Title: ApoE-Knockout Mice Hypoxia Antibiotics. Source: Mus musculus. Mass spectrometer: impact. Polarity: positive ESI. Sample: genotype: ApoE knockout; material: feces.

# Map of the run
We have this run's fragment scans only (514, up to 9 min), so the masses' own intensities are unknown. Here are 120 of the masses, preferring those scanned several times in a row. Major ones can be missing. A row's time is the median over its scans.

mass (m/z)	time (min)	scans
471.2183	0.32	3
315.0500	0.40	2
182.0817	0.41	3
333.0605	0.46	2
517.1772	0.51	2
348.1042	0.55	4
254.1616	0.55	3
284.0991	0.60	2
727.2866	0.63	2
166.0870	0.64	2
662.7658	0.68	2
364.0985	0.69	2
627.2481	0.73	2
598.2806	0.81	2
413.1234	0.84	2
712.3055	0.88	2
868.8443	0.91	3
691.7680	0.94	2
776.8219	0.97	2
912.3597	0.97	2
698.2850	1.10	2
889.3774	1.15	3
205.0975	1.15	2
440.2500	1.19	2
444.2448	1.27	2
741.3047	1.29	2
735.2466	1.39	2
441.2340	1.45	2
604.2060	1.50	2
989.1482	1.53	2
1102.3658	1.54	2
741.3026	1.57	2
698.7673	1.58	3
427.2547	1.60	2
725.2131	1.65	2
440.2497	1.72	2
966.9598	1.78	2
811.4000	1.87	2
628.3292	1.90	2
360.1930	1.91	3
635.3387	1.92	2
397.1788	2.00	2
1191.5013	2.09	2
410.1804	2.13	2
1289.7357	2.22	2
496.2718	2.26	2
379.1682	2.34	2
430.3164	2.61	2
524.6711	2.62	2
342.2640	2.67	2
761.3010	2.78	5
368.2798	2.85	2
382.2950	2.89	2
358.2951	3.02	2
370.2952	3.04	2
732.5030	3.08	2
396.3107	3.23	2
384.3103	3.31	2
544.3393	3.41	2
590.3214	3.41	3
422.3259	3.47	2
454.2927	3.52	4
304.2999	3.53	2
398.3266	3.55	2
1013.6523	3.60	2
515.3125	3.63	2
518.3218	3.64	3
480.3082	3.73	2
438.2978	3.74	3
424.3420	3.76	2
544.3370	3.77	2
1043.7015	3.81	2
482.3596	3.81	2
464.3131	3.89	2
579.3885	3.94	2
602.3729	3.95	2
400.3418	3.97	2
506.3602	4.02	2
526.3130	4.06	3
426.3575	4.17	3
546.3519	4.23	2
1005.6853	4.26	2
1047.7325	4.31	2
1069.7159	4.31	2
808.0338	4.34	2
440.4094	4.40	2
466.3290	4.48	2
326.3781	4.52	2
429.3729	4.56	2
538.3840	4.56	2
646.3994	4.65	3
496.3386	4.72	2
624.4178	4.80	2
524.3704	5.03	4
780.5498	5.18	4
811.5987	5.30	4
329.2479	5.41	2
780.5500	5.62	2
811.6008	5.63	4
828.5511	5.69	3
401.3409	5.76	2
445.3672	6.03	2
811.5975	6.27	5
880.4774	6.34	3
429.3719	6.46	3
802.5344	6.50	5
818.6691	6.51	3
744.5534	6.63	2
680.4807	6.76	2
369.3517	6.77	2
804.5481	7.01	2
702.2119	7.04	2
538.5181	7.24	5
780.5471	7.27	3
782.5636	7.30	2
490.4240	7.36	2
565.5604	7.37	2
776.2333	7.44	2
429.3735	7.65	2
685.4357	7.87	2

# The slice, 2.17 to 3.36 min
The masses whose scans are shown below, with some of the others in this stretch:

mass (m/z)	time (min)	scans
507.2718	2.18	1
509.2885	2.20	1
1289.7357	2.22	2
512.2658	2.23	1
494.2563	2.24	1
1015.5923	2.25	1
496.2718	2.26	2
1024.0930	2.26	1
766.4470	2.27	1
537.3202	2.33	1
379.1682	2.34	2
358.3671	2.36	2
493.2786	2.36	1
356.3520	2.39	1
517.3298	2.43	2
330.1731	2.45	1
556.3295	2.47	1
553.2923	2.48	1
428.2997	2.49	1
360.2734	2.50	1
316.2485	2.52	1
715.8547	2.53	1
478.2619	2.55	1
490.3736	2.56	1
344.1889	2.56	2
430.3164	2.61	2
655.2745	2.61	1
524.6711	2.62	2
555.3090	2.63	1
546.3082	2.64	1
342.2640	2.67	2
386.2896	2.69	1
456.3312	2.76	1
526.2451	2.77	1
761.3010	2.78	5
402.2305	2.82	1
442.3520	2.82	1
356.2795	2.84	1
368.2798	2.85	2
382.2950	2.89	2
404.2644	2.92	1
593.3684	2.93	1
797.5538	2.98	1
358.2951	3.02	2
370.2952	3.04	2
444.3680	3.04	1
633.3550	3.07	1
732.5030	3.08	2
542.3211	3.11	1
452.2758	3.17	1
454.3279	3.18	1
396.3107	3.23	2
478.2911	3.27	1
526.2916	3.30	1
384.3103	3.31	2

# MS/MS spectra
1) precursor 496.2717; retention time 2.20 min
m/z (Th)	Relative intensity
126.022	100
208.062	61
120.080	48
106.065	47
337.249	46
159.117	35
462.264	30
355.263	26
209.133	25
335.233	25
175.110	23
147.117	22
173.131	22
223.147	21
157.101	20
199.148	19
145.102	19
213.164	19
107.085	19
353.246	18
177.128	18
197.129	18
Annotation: Composition C26H42NO6S+; not identified further. Class: Steroids and steroid derivatives.
Assigned peaks: 355.263 = C24H35O2+ | 353.246 = C24H33O2+ | 213.164 = C16H21+ | 209.133 = C16H17+ | 199.148 = C15H19+ | 177.128 = C12H17O+ | 159.117 = C12H15+ | 157.101 = C12H13+ | 147.117 = C11H15+ | 145.102 = C11H13+ | 126.022 = C2H8NO3S+ | 120.080 = C8H10N+ | 107.085 = C8H11+ | 106.065 = C7H8N+

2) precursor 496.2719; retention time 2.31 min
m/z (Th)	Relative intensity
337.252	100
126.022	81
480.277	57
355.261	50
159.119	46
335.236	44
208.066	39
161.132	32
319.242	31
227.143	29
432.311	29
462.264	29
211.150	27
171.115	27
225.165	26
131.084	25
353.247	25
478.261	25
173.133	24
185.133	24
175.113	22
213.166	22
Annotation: Tentative composition C26H42NO6S+. Class: Steroids and steroid derivatives.
Assigned peaks: 478.261 = C26H40NO5S+ loss of H2O | 432.311 = C26H42NO4+ loss of O2S | 353.247 = C24H33O2+ | 337.252 = C24H33O+ | 335.236 = C24H31O+ | 319.242 = C24H31+ | 227.143 = C16H19O+ | 225.165 = C17H21+ | 211.150 = C16H19+ | 185.133 = C14H17+ | 173.133 = C13H17+ | 161.132 = C12H17+ | 126.022 = C2H8NO3S+

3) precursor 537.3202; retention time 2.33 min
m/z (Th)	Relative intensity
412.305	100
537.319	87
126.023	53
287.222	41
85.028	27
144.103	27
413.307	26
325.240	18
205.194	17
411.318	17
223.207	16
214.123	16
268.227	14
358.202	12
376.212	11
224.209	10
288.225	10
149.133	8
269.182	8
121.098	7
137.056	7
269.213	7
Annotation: Likely formula C25H48N2O8S ([M+H]+, ion C25H49N2O8S+). Class: Fatty Acyls.
Assigned peaks: 537.319 = C25H49N2O8S+ (precursor) | 412.305 = C23H42NO5+ | 325.240 = C22H31NO+• | 287.222 = C16H31O4+ | 268.227 = C16H30NO2+ | 223.207 = C15H27O+ | 214.123 = C14H16NO+ | 205.194 = C15H25+ | 149.133 = C11H17+ | 144.103 = C7H14NO2+ | 137.056 = C3H9N2O4+ | 126.023 = C2H8NO3S+ | 121.098 = C4H13N2O2+ | 85.028 = C4H5O2+
Candidates for C25H48N2O8S [M+H]+, with the chance of each: C[N+](C)(C)CC(CC(=O)[O-])OC(=O)CCCCCCCCCCCCCCC(=O)NCCS(=O)(=O)O (in silico) 22% | something else 78%

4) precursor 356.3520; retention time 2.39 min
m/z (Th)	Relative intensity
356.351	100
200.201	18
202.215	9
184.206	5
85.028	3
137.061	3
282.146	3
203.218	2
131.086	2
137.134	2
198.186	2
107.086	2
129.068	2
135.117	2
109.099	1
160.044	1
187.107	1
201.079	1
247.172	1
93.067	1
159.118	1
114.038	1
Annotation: Composition C22H46NO2+; not identified further.
Assigned peaks: 356.351 = C22H46NO2+ (precursor) | 200.201 = C12H26NO+ | 198.186 = C12H24NO+ | 184.206 = C12H26N+ | 135.117 = C10H15+ | 107.086 = C8H11+ | 85.028 = C4H5O2+

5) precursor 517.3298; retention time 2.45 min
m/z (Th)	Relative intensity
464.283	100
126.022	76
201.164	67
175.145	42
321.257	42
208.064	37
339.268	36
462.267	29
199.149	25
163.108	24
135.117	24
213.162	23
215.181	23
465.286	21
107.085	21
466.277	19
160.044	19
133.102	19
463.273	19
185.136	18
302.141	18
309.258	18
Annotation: Level 3: C26H45NO6S | [M+NH4]+ | Taurochenodeoxycholic acid or isomer | CC(CCC(O)=NCCS(=O)(=O)O)C1CCC2C3C(O)CC4CC(O)CCC4(C)C3CCC12C. Belongs to Lipids and lipid-like molecules / Steroids and steroid derivatives.
Assigned peaks: 464.283 = C26H42NO4S+ loss of 2 H2O + NH3 | 339.268 = C24H35O+ | 302.141 = C14H24NO4S+ | 208.064 = C7H14NO4S+ | 201.164 = C15H21+ | 199.149 = C15H19+ | 185.136 = C11H21S+ | 163.108 = C6H15N2O3+ | 135.117 = C10H15+ | 126.022 = C2H8NO3S+

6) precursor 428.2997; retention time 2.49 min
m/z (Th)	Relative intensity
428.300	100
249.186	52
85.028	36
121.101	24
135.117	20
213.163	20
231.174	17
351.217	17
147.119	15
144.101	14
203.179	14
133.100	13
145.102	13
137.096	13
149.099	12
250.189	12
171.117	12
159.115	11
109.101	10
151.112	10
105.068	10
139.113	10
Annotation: CAR 16:2;O2, C23H41NO6, [M+H]+; acylcarnitine by its class-specific fragments. Only the carbons, unsaturation and extra oxygens of the chain are known.
Assigned peaks: 428.300 = C23H42NO6+ (precursor) | 351.217 = C20H31O5+ | 249.186 = C16H25O2+ | 231.174 = C16H23O+ | 213.163 = C16H21+ | 203.179 = C15H23+ | 171.117 = C13H15+ | 151.112 = C10H15O+ | 139.113 = C9H15O+ | 137.096 = C9H13O+ | 135.117 = C10H15+ | 121.101 = C9H13+ | 109.101 = C8H13+ | 85.028 = C4H5O2+

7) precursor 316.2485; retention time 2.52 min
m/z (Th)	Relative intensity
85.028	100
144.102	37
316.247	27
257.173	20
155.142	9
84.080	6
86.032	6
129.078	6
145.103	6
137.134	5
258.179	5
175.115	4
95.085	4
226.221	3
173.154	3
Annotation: Lipid: CAR 10:0 (C17H33NO4, [M+H]+).
Assigned peaks: 316.247 = C17H34NO4+ (precursor) | 257.173 = C14H25O4+ loss of C3H9N | 155.142 = C10H19O+ | 144.102 = C7H14NO2+ | 85.028 = C4H5O2+ | 84.080 = C5H10N+

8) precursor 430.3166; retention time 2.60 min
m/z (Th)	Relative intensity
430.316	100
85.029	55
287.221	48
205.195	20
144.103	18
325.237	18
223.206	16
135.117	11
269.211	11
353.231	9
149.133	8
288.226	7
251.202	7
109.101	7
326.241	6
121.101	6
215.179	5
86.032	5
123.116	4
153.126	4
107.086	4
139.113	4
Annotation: Fragments are those of a acylcarnitine. Mass fits CAR 16:1;O2, C23H43NO6, as [M+H]+.
Assigned peaks: 430.316 = C23H44NO6+ (precursor) | 353.231 = C20H33O5+ | 325.237 = C19H33O4+ | 287.221 = C16H31O4+ | 269.211 = C16H29O3+ | 251.202 = C16H27O2+ | 223.206 = C15H27O+ | 215.179 = C16H23+ | 205.195 = C15H25+ | 149.133 = C11H17+ | 144.103 = C7H14NO2+ | 139.113 = C9H15O+ | 135.117 = C10H15+ | 123.116 = C9H15+ | 121.101 = C9H13+ | 109.101 = C8H13+ | 107.086 = C8H11+ | 85.029 = C4H5O2+

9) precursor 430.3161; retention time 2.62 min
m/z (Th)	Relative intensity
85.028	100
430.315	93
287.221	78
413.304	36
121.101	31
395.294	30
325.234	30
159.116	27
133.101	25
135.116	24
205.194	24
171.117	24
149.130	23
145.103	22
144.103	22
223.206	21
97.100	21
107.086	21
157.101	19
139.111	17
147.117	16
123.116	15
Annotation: Fragments are those of a acylcarnitine. Mass fits CAR 16:1;O2, C23H43NO6, as [M+H]+.
Assigned peaks: 430.315 = C23H44NO6+ (precursor) | 287.221 = C16H31O4+ | 223.206 = C15H27O+ | 205.194 = C15H25+ | 171.117 = C13H15+ | 159.116 = C12H15+ | 157.101 = C12H13+ | 147.117 = C11H15+ | 135.116 = C10H15+ | 133.101 = C10H13+ | 123.116 = C9H15+ | 121.101 = C9H13+ | 107.086 = C8H11+ | 97.100 = C7H13+ | 85.028 = C4H5O2+

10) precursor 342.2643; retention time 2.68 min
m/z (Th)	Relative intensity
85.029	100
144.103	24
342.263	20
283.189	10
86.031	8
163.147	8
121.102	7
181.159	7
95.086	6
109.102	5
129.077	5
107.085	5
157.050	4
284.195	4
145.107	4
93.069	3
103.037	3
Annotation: [M+H]+ of CAR 12:1, C19H35NO4 (rule-based lipid annotation). Double-bond position and branching are not determined.
Assigned peaks: 342.263 = C19H36NO4+ (precursor) | 181.159 = C12H21O+ | 163.147 = C12H19+ | 157.050 = C7H9O4+ | 144.103 = C7H14NO2+ | 121.102 = C9H13+ | 109.102 = C8H13+ | 107.085 = C8H11+ | 95.086 = C7H11+ | 85.029 = C4H5O2+

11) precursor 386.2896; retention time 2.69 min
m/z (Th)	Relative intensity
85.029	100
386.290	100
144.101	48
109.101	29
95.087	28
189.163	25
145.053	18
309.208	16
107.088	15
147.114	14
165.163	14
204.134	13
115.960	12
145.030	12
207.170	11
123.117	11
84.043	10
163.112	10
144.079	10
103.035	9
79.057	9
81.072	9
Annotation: Level 3: CAR 14:1;O | C21H39NO5 | [M+H]+.
Assigned peaks: 386.290 = C21H40NO5+ (precursor) | 309.208 = C18H29O4+ | 165.163 = C12H21+ | 163.112 = C11H15O+ | 145.053 = C9H7NO+• | 144.101 = C7H14NO2+ | 123.117 = C9H15+ | 109.101 = C8H13+ | 85.029 = C4H5O2+ | 84.043 = C4H6NO+

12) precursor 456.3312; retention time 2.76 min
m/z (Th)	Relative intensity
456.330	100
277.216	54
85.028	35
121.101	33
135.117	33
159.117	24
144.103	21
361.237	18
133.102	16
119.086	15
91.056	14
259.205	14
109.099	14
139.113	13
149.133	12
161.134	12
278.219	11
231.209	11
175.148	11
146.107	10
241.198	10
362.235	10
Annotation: [M+H]+ of CAR 18:2;O2, C25H45NO6 (rule-based lipid annotation).
Assigned peaks: 456.330 = C25H46NO6+ (precursor) | 361.237 = C22H33O4+ | 277.216 = C18H29O2+ | 231.209 = C17H27+ | 175.148 = C13H19+ | 159.117 = C12H15+ | 149.133 = C11H17+ | 135.117 = C10H15+ | 133.102 = C10H13+ | 121.101 = C9H13+ | 119.086 = C9H11+ | 85.028 = C4H5O2+

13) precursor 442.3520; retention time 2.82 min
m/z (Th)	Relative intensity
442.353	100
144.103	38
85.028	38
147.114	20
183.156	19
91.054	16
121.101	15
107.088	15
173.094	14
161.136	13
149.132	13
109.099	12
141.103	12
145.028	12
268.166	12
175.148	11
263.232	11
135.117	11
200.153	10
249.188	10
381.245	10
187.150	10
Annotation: [M+H]+ of CAR 18:1;O, C25H47NO5 (rule-based lipid annotation).
Assigned peaks: 442.353 = C25H48NO5+ (precursor) | 268.166 = C15H24O4+• | 175.148 = C13H19+ | 149.132 = C11H17+ | 145.028 = C9H5O2+ | 144.103 = C7H14NO2+ | 135.117 = C10H15+ | 121.101 = C9H13+ | 91.054 = C7H7+ | 85.028 = C4H5O2+

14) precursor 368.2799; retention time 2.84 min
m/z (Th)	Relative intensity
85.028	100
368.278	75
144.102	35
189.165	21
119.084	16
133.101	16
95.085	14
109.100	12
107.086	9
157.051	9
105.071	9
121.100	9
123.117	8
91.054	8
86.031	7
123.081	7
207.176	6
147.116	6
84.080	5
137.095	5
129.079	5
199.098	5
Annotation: Lipid: CAR 14:2 (C21H37NO4, [M+H]+).
Assigned peaks: 368.278 = C21H38NO4+ (precursor) | 189.165 = C14H21+ | 147.116 = C11H15+ | 144.102 = C7H14NO2+ | 137.095 = C9H13O+ | 133.101 = C10H13+ | 123.117 = C9H15+ | 123.081 = C8H11O+ | 107.086 = C8H11+ | 95.085 = C7H11+ | 91.054 = C7H7+ | 85.028 = C4H5O2+ | 84.080 = C5H10N+

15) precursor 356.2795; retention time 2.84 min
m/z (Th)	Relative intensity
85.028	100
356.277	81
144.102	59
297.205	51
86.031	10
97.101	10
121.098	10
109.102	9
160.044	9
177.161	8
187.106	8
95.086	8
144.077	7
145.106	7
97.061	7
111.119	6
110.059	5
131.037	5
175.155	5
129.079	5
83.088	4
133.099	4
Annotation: CAR 13:1, C20H37NO4, [M+H]+; acylcarnitine by its class-specific fragments.
Assigned peaks: 356.277 = C20H38NO4+ (precursor) | 297.205 = C17H29O4+ loss of C3H9N | 144.102 = C7H14NO2+ | 110.059 = C6H8NO+ | 109.102 = C8H13+ | 97.101 = C7H13+ | 95.086 = C7H11+ | 85.028 = C4H5O2+

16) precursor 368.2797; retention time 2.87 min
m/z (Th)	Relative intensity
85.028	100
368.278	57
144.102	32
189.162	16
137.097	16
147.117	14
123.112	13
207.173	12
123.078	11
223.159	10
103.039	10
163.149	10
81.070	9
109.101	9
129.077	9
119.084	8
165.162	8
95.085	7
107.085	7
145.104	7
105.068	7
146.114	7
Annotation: Level 3: CAR 14:2 | C21H37NO4 | [M+H]+.
Assigned peaks: 368.278 = C21H38NO4+ (precursor) | 207.173 = C14H23O+ | 163.149 = C12H19+ | 147.117 = C11H15+ | 144.102 = C7H14NO2+ | 137.097 = C9H13O+ | 109.101 = C8H13+ | 107.085 = C8H11+ | 103.039 = C4H7O3+ | 95.085 = C7H11+ | 85.028 = C4H5O2+ | 81.070 = C6H9+

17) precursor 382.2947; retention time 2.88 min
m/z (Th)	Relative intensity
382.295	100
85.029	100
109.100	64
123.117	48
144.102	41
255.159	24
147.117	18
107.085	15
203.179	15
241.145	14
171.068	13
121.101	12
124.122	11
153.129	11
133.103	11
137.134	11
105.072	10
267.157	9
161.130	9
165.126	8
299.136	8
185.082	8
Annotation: Composition C22H40NO4+; not identified further.
Assigned peaks: 382.295 = C22H40NO4+ (precursor) | 255.159 = C14H23O4+ | 241.145 = C13H21O4+ | 203.179 = C15H23+ | 147.117 = C11H15+ | 144.102 = C7H14NO2+ | 123.117 = C9H15+ | 121.101 = C9H13+ | 107.085 = C8H11+ | 85.029 = C4H5O2+

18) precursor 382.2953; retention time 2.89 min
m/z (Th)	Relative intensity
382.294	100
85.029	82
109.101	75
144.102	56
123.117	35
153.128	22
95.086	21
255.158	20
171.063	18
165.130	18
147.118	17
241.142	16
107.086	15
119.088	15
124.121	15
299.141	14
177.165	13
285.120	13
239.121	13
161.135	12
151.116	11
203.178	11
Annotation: Composition C22H40NO4+; not identified further.
Assigned peaks: 382.294 = C22H40NO4+ (precursor) | 255.158 = C14H23O4+ | 203.178 = C15H23+ | 153.128 = C10H17O+ | 144.102 = C7H14NO2+ | 123.117 = C9H15+ | 109.101 = C8H13+ | 107.086 = C8H11+ | 95.086 = C7H11+ | 85.029 = C4H5O2+

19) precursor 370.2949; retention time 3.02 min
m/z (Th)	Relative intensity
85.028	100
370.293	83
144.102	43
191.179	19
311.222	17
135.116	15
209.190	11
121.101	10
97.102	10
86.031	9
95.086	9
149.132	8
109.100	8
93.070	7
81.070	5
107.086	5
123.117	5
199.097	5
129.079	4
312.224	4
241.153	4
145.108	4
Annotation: Level 3: CAR 14:1 | C21H39NO4 | [M+H]+.
Assigned peaks: 370.293 = C21H40NO4+ (precursor) | 311.222 = C18H31O4+ loss of C3H9N | 209.190 = C14H25O+ | 199.097 = C10H15O4+ | 191.179 = C14H23+ | 149.132 = C11H17+ | 144.102 = C7H14NO2+ | 135.116 = C10H15+ | 123.117 = C9H15+ | 121.101 = C9H13+ | 109.100 = C8H13+ | 107.086 = C8H11+ | 97.102 = C7H13+ | 95.086 = C7H11+ | 93.070 = C7H9+ | 85.028 = C4H5O2+ | 81.070 = C6H9+

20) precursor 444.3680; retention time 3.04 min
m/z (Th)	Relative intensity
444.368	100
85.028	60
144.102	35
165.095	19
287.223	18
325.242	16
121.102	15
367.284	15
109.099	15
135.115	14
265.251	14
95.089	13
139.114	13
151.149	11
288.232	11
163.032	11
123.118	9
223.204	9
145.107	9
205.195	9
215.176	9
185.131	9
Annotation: acylcarnitine; CAR 18:0;O; C25H49NO5; [M+H]+. Only the carbons, unsaturation and extra oxygens of the chain are known.
Assigned peaks: 444.368 = C25H50NO5+ (precursor) | 367.284 = C22H39O4+ | 287.223 = C16H31O4+ | 205.195 = C15H25+ | 144.102 = C7H14NO2+ | 123.118 = C9H15+ | 85.028 = C4H5O2+

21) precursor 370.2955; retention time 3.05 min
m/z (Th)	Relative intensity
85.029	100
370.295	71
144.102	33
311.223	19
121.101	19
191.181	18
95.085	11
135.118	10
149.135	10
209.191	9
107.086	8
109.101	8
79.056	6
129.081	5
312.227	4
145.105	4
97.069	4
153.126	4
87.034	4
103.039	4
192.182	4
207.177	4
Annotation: Fragments are those of a acylcarnitine. Mass fits CAR 14:1, C21H39NO4, as [M+H]+.
Assigned peaks: 370.295 = C21H40NO4+ (precursor) | 311.223 = C18H31O4+ loss of C3H9N | 209.191 = C14H25O+ | 191.181 = C14H23+ | 144.102 = C7H14NO2+ | 135.118 = C10H15+ | 121.101 = C9H13+ | 109.101 = C8H13+ | 107.086 = C8H11+ | 95.085 = C7H11+ | 85.029 = C4H5O2+

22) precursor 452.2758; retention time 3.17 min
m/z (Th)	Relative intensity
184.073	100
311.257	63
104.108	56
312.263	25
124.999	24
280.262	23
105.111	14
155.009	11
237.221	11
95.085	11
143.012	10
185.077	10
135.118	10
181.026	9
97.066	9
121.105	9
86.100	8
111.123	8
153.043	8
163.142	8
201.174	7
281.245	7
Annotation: Composition C21H43NO7P+; not identified further.
Assigned peaks: 311.257 = C19H35O3+ | 280.262 = C18H34NO+ | 237.221 = C16H29O+ | 184.073 = C5H15NO4P+ | 181.026 = C5H10O5P+ | 124.999 = C2H6O4P+ | 95.085 = C7H11+

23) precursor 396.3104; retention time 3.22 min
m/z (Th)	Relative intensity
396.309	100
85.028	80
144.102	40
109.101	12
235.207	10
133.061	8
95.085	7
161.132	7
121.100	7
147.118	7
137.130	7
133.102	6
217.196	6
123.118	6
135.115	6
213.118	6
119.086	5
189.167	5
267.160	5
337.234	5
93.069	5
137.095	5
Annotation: Likely formula C23H42NO4 ([M]+, ion C23H42NO4+). Class: Fatty Acyls.
Assigned peaks: 396.309 = C23H42NO4+ (precursor) | 267.160 = C15H23O4+ | 217.196 = C16H25+ | 161.132 = C12H17+ | 147.118 = C11H15+ | 144.102 = C7H14NO2+ | 137.095 = C9H13O+ | 133.102 = C10H13+ | 123.118 = C9H15+ | 119.086 = C9H11+ | 109.101 = C8H13+ | 95.085 = C7H11+ | 85.028 = C4H5O2+

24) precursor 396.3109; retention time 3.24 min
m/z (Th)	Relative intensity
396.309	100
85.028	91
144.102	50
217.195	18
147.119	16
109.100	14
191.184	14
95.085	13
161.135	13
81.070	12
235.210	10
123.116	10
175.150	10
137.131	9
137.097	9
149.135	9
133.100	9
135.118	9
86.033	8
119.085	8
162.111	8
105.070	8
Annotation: Likely formula C23H42NO4 ([M]+, ion C23H42NO4+). Class: Fatty Acyls.
Assigned peaks: 396.309 = C23H42NO4+ (precursor) | 217.195 = C16H25+ | 144.102 = C7H14NO2+ | 137.097 = C9H13O+ | 135.118 = C10H15+ | 133.100 = C10H13+ | 123.116 = C9H15+ | 119.085 = C9H11+ | 105.070 = C8H9+ | 95.085 = C7H11+ | 85.028 = C4H5O2+ | 81.070 = C6H9+

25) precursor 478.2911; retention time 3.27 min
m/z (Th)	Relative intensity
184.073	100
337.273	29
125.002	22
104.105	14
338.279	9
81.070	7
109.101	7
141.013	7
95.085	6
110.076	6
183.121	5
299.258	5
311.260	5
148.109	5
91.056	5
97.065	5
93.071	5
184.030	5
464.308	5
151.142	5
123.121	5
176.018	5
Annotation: Composition C23H45NO7P+; not identified further. Class: Glycerophospholipids.
Assigned peaks: 337.273 = C21H37O3+ | 311.260 = C19H35O3+ | 299.258 = C18H35O3+ | 184.073 = C5H15NO4P+ | 109.101 = C8H13+ | 97.065 = C6H9O+ | 95.085 = C7H11+ | 81.070 = C6H9+

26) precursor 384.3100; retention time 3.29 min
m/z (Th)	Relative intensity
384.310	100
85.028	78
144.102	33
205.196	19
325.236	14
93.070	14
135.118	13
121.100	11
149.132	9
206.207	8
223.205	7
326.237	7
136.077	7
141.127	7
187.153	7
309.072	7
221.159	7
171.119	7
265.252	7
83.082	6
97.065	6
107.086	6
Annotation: [M+H]+ of CAR 15:1, C22H41NO4 (rule-based lipid annotation).
Assigned peaks: 384.310 = C22H42NO4+ (precursor) | 325.236 = C19H33O4+ loss of C3H9N | 265.252 = C18H33O+ | 223.205 = C15H27O+ | 205.196 = C15H25+ | 149.132 = C11H17+ | 144.102 = C7H14NO2+ | 141.127 = C9H17O+ | 121.100 = C9H13+ | 107.086 = C8H11+ | 97.065 = C6H9O+ | 93.070 = C7H9+ | 85.028 = C4H5O2+

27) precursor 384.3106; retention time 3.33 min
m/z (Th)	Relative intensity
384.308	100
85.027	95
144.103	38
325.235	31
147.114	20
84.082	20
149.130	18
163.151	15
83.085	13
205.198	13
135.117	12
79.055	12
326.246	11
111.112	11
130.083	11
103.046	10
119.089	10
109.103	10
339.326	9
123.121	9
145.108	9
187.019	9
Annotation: Lipid: CAR 15:1 (C22H41NO4, [M+H]+).
Assigned peaks: 384.308 = C22H42NO4+ (precursor) | 144.103 = C7H14NO2+ | 135.117 = C10H15+

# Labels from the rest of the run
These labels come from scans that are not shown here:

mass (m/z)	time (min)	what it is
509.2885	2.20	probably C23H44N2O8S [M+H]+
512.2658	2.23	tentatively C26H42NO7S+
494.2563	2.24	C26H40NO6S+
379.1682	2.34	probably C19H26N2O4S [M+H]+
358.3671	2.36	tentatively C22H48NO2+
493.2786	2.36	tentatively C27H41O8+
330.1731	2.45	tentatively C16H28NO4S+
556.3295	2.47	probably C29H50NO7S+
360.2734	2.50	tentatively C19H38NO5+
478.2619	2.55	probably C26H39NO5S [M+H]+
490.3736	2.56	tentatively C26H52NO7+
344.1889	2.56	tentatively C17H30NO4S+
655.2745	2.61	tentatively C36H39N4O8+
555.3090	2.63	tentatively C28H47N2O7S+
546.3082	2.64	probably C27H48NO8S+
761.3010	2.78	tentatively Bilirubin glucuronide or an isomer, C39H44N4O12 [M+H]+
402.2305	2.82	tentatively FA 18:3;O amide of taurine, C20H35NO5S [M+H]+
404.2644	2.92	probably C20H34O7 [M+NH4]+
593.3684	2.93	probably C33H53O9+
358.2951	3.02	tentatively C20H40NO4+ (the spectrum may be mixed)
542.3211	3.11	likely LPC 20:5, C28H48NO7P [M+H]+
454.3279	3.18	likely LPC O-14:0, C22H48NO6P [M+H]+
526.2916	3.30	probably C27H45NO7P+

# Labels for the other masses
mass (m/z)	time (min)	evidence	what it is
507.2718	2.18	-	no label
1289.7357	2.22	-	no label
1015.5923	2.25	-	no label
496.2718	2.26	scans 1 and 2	C26H42NO6S+
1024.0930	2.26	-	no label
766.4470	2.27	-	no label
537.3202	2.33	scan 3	probably C25H48N2O8S [M+H]+
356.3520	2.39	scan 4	C22H46NO2+
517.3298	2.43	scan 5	tentatively Taurochenodeoxycholic acid or an isomer, C26H45NO6S [M+NH4]+
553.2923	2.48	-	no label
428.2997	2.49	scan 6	CAR 16:2;O2, C23H41NO6 [M+H]+
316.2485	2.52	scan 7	CAR 10:0, C17H33NO4 [M+H]+
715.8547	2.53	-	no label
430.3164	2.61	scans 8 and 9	CAR 16:1;O2, C23H43NO6 [M+H]+
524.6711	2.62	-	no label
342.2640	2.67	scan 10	CAR 12:1, C19H35NO4 [M+H]+
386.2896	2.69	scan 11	CAR 14:1;O, C21H39NO5 [M+H]+
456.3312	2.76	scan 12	CAR 18:2;O2, C25H45NO6 [M+H]+
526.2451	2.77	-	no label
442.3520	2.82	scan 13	CAR 18:1;O, C25H47NO5 [M+H]+
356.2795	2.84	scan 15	CAR 13:1, C20H37NO4 [M+H]+
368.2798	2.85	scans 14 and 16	CAR 14:2, C21H37NO4 [M+H]+
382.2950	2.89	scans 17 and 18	C22H40NO4+
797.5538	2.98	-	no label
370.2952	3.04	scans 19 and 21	CAR 14:1, C21H39NO4 [M+H]+
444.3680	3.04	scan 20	CAR 18:0;O, C25H49NO5 [M+H]+
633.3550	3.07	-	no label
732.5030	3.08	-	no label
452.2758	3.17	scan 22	C21H43NO7P+
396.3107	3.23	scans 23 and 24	probably C23H42NO4 [M]+
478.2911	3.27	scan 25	C23H45NO7P+
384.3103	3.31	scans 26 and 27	CAR 15:1, C22H41NO4 [M+H]+